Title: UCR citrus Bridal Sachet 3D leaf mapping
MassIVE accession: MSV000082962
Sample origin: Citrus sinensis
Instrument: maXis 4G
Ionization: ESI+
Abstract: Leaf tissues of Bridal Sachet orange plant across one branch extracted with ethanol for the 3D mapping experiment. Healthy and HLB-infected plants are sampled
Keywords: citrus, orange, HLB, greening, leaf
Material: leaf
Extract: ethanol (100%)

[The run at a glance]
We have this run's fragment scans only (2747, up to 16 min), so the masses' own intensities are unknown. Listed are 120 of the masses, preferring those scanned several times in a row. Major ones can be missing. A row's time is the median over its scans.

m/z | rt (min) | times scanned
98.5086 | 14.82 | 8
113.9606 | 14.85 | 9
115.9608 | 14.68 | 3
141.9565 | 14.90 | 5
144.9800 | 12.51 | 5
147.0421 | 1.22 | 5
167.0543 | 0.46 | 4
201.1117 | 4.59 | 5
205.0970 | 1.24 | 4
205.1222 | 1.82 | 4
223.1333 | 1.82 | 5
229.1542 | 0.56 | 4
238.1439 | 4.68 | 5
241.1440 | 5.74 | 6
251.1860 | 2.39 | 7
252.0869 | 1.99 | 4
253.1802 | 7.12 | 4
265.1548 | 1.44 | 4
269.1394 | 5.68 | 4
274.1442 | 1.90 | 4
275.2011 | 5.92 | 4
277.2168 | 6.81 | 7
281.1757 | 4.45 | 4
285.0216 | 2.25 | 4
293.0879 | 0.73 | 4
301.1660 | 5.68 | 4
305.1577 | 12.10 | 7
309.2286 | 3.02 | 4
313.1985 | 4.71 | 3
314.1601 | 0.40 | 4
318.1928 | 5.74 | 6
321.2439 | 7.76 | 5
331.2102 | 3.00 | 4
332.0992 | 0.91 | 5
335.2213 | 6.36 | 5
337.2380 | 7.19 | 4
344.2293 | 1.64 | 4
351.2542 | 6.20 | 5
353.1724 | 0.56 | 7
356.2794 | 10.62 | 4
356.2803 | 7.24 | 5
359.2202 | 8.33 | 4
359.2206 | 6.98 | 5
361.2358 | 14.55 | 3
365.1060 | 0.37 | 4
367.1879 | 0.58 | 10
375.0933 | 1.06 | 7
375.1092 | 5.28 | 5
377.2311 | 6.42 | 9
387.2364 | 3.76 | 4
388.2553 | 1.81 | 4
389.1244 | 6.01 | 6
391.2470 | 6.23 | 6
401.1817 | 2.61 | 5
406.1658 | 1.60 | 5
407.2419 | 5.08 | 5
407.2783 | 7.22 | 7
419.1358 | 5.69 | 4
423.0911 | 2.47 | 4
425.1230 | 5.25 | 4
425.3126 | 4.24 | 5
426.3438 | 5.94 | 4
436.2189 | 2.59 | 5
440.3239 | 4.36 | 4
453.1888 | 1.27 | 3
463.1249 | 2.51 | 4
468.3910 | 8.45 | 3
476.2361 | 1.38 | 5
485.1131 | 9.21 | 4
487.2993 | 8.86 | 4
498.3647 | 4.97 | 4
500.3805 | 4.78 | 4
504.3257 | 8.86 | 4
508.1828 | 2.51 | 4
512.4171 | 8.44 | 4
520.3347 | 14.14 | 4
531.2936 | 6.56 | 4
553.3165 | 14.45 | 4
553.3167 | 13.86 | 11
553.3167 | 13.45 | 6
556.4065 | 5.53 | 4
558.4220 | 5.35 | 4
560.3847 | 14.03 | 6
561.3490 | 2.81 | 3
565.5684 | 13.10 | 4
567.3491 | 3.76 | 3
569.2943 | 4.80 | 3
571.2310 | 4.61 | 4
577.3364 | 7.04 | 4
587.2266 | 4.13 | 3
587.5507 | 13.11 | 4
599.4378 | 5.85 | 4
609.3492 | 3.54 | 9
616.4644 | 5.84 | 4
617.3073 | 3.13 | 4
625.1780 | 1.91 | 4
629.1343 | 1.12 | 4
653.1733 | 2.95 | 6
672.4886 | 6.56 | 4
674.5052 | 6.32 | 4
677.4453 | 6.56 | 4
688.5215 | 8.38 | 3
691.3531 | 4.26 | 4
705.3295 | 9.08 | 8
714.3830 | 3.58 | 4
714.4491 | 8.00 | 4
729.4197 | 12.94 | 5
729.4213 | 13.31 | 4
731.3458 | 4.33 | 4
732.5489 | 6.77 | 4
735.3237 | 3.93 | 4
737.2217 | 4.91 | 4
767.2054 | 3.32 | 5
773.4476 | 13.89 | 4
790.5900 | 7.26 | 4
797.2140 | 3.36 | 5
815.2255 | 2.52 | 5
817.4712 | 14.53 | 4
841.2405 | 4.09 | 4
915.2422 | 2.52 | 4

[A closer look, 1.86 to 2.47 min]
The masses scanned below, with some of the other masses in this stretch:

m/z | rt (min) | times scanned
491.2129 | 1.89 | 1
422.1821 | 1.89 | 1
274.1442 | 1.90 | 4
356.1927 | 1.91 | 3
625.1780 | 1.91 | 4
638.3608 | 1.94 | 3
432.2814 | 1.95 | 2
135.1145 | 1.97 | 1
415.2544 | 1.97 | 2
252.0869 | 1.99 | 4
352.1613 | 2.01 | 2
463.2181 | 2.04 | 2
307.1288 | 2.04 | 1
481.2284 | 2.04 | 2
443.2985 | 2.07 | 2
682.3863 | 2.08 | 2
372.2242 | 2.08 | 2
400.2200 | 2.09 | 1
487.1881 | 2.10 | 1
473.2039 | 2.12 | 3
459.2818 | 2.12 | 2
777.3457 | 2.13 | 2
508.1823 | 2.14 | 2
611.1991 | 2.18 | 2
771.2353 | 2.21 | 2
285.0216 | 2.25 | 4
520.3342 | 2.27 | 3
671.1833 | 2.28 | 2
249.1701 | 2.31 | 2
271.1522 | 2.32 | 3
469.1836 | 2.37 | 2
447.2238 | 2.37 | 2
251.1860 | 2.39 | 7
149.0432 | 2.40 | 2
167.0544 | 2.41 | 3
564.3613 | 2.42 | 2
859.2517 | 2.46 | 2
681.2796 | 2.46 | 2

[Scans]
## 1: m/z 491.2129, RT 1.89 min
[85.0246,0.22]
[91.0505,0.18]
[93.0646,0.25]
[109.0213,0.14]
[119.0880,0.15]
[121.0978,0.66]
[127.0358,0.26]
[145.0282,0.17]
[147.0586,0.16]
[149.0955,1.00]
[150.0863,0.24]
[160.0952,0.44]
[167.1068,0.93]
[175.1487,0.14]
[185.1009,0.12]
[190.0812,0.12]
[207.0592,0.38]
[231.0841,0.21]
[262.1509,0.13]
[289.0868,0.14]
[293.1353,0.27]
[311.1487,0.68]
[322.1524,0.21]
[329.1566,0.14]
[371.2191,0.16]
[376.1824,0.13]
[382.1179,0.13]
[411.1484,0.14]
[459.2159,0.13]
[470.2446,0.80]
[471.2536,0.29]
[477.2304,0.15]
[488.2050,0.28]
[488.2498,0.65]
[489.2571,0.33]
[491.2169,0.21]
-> Best ion formula, uncertain: C22H35O12+. Much of the strong signal is not assigned to this ion.

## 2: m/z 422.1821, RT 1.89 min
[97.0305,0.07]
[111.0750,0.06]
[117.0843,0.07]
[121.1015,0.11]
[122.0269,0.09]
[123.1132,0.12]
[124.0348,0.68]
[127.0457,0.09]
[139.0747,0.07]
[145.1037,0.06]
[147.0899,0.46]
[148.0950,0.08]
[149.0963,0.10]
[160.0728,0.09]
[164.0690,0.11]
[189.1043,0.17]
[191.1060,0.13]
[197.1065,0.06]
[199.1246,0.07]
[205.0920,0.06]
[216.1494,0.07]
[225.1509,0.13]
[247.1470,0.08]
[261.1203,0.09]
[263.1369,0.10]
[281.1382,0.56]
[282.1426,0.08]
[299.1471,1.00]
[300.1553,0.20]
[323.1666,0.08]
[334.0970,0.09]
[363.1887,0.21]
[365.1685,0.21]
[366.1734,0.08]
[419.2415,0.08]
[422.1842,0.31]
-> By mass alone: 149.0963 C10H13O+, 121.1015 C9H13+. No confident formula. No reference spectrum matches.

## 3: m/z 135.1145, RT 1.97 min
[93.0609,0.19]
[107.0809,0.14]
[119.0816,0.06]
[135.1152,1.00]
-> Best ion formula, uncertain: C8H16Na+.

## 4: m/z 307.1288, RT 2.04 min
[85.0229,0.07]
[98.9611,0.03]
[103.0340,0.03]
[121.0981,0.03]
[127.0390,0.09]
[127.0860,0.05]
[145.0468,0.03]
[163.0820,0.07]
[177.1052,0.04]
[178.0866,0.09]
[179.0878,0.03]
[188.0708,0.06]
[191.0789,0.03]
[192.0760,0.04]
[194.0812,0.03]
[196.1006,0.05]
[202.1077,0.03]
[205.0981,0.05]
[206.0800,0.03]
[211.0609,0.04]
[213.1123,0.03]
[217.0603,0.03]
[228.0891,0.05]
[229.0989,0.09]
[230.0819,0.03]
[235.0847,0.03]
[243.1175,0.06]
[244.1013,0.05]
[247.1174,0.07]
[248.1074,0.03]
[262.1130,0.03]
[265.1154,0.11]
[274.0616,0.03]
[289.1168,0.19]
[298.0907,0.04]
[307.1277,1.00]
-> Precursor loses H2O to 289.1168, C2H2O to 265.1154, C5H7NO3 to 178.0866. By mass alone: 127.0390 C6H7O3+. No confident formula. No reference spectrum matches.

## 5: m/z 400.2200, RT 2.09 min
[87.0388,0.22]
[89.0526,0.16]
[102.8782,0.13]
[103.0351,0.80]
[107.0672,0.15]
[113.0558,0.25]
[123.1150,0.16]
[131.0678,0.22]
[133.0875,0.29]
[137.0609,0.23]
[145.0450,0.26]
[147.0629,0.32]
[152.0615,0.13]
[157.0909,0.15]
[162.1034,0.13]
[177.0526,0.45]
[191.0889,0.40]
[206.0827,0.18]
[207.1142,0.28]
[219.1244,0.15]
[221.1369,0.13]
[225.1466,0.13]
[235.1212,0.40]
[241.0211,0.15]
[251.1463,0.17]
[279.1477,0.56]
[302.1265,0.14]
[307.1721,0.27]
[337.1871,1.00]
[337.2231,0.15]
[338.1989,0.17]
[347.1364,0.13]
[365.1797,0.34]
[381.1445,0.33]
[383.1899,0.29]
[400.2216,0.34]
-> Precursor loses NH3 to 383.1899, H2O + NH3 to 365.1797. No confident formula. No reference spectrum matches.

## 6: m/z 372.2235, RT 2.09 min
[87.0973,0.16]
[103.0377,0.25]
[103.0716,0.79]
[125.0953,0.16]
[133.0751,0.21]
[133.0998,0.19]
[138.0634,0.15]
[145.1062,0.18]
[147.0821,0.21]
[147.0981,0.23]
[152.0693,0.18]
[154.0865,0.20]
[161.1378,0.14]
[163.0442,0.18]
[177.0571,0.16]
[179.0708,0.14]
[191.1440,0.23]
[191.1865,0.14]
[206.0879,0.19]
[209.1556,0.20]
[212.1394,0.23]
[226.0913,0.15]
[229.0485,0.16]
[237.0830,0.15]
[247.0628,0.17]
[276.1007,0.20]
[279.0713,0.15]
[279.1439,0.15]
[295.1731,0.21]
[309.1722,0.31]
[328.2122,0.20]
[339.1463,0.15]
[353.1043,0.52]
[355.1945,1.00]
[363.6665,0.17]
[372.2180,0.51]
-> Precursor loses NH3 to 355.1945. By mass alone: 154.0865 C8H12NO2+, 133.0751 C8H9N2+, 103.0377 C4H7O3+. No confident formula. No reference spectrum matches.

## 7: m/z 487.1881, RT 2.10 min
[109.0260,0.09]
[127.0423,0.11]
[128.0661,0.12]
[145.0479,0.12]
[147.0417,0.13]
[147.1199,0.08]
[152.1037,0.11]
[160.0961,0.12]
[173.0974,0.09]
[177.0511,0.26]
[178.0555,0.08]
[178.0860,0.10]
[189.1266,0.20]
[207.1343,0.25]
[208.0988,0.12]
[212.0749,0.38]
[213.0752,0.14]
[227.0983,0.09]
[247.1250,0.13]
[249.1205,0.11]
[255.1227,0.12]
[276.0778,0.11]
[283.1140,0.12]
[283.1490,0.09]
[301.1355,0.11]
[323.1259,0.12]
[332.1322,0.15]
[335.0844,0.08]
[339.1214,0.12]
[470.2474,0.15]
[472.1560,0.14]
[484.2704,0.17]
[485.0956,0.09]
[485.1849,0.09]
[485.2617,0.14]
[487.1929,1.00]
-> No confident formula. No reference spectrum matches.

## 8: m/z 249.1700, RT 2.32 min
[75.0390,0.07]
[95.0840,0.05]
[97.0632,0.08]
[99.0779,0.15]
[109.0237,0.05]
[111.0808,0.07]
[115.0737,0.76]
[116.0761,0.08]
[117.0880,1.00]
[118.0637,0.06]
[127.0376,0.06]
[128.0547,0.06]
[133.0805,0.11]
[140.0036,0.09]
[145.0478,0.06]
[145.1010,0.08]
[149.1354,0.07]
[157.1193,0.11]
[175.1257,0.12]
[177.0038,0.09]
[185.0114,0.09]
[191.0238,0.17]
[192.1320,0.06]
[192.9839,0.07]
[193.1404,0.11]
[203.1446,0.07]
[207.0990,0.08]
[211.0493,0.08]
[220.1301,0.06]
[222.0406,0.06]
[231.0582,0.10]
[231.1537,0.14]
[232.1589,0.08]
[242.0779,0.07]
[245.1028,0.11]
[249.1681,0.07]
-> Best ion formula, uncertain: C12H25O5+. Much of the strong signal is not assigned to this ion.

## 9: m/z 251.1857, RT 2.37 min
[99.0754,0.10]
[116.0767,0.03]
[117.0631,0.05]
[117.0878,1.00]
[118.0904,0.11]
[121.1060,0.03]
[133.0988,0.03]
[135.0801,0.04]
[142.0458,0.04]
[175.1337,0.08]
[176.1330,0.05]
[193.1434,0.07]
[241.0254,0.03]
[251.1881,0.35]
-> Best ion formula, uncertain: C12H27O5+. This scan alone may not settle the call. Much of the strong signal is not assigned to this ion.

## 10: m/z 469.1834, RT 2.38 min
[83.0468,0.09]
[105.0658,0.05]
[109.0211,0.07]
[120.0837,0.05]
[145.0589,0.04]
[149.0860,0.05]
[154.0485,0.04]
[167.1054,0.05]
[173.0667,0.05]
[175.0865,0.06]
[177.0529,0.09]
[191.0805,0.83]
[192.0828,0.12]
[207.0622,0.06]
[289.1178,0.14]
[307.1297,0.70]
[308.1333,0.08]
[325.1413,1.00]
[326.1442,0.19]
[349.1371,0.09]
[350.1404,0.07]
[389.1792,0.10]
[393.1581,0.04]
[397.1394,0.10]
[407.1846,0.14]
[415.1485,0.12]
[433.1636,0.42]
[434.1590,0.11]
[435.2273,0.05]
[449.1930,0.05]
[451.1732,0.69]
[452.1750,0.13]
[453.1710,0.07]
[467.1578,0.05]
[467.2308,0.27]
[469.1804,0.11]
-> Precursor loses 3 H2O to 415.1485, C6H10O5 to 307.1297, C6H12O6 to 289.1178. Tentative formulas, best first: C22H33N2O5S2+ 0.18. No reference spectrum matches.

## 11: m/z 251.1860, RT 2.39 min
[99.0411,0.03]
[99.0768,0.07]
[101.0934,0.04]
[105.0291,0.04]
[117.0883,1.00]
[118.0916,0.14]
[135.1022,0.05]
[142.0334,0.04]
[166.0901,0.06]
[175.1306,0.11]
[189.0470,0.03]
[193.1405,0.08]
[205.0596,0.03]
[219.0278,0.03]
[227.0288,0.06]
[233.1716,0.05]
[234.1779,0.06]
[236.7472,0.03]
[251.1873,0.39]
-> Best ion formula, uncertain: C12H27O5+. This scan alone may not settle the call. Much of the strong signal is not assigned to this ion.

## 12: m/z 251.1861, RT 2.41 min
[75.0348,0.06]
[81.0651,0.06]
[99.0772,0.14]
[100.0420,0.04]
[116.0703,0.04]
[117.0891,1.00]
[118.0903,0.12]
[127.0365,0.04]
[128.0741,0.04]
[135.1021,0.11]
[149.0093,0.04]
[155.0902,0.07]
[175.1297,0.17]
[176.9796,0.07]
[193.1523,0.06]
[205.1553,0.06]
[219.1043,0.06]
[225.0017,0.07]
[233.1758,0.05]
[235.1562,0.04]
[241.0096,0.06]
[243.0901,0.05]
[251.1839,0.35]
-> Likely formula C12H26O5 ([M+H]+, ion C12H27O5+). Much of the strong signal is not assigned to this ion.

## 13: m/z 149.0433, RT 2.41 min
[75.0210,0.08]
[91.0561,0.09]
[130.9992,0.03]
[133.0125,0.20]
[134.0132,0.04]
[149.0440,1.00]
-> Best ion formula, uncertain: C4H6N4NaO+. This scan alone may not settle the call.

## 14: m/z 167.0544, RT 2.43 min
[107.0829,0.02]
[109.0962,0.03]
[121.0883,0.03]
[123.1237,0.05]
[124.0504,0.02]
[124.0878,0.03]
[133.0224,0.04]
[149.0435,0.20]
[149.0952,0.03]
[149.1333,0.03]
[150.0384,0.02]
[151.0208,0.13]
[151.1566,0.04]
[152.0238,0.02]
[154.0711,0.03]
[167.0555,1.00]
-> Best ion formula, uncertain: C5H11O6+. This scan alone may not settle the call.

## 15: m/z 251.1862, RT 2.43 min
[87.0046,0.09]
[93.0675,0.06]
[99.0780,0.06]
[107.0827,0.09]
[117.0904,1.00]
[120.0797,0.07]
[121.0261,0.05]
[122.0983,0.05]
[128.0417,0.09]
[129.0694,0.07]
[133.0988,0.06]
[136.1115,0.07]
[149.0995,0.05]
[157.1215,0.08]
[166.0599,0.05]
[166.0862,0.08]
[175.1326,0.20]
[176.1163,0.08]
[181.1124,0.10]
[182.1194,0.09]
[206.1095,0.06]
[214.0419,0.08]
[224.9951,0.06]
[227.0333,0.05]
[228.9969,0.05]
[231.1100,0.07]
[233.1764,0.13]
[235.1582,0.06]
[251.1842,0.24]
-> Likely formula C12H26O5 ([M+H]+, ion C12H27O5+). (p = 0.76).
Possible structures for C12H26O5 [M+H]+ (probability):
- Tetrapropylene glycol, CC(O)COC(C)COC(C)COC(C)CO 20%
- CC(O)COC(C)COCC(C)OCC(C)O 5%
- not listed 75%
Peaks:
- 251.1842: precursor
- 175.1326: C9H19O3+ loss of C3H8O2
- 157.1215: C9H17O2+
- 117.0904: C6H13O2+

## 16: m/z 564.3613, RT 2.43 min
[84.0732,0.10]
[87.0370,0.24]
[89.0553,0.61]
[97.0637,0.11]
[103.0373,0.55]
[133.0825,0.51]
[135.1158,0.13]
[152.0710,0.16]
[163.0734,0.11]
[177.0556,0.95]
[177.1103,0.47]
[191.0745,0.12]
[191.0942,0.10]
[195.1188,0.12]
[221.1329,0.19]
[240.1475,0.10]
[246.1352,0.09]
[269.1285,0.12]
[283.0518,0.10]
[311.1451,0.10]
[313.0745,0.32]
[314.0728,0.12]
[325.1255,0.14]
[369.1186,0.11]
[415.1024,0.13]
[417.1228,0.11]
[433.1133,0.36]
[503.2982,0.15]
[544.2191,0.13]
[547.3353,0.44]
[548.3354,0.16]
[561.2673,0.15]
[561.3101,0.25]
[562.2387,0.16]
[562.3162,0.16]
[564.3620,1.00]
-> By mass alone: 152.0710 C8H10NO2+, 135.1158 C10H15+. No confident formula. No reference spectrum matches.

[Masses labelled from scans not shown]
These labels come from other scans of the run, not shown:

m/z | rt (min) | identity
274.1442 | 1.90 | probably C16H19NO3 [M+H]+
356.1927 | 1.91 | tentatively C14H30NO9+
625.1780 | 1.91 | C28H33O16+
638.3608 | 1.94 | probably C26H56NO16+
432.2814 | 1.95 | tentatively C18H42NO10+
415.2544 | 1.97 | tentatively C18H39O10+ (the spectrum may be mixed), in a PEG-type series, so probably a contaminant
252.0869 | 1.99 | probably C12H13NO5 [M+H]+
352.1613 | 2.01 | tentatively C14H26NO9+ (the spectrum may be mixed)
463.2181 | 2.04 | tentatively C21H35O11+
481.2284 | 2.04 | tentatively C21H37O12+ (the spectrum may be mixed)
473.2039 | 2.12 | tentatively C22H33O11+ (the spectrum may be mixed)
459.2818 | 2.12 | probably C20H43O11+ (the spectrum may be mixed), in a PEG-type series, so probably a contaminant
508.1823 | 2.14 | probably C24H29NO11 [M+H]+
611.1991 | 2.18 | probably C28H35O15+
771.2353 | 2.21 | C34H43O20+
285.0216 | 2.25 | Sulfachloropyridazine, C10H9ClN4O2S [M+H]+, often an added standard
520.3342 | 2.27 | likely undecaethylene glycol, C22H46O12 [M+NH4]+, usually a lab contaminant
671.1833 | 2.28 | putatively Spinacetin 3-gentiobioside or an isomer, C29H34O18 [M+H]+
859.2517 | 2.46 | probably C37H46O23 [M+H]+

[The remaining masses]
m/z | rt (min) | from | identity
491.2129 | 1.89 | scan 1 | tentatively C22H35O12+ (the spectrum may be mixed)
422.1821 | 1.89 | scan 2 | unlabelled
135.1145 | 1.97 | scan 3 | tentatively C8H16Na+
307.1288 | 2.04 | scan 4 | unlabelled
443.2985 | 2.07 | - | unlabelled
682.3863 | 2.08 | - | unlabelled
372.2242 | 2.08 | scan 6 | unlabelled
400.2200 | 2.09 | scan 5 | unlabelled
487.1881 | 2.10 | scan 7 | unlabelled
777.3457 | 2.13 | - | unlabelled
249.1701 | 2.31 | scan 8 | tentatively C12H25O5+ (the spectrum may be mixed)
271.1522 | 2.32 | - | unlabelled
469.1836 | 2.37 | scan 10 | unlabelled
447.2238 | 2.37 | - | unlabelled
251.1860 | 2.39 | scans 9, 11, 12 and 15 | probably C12H26O5 [M+H]+ (the spectrum may be mixed)
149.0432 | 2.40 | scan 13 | tentatively C4H6N4NaO+
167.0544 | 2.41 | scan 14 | tentatively C5H11O6+
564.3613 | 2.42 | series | probably a PEG-type polymer or detergent, in a series with steps of C2H4O
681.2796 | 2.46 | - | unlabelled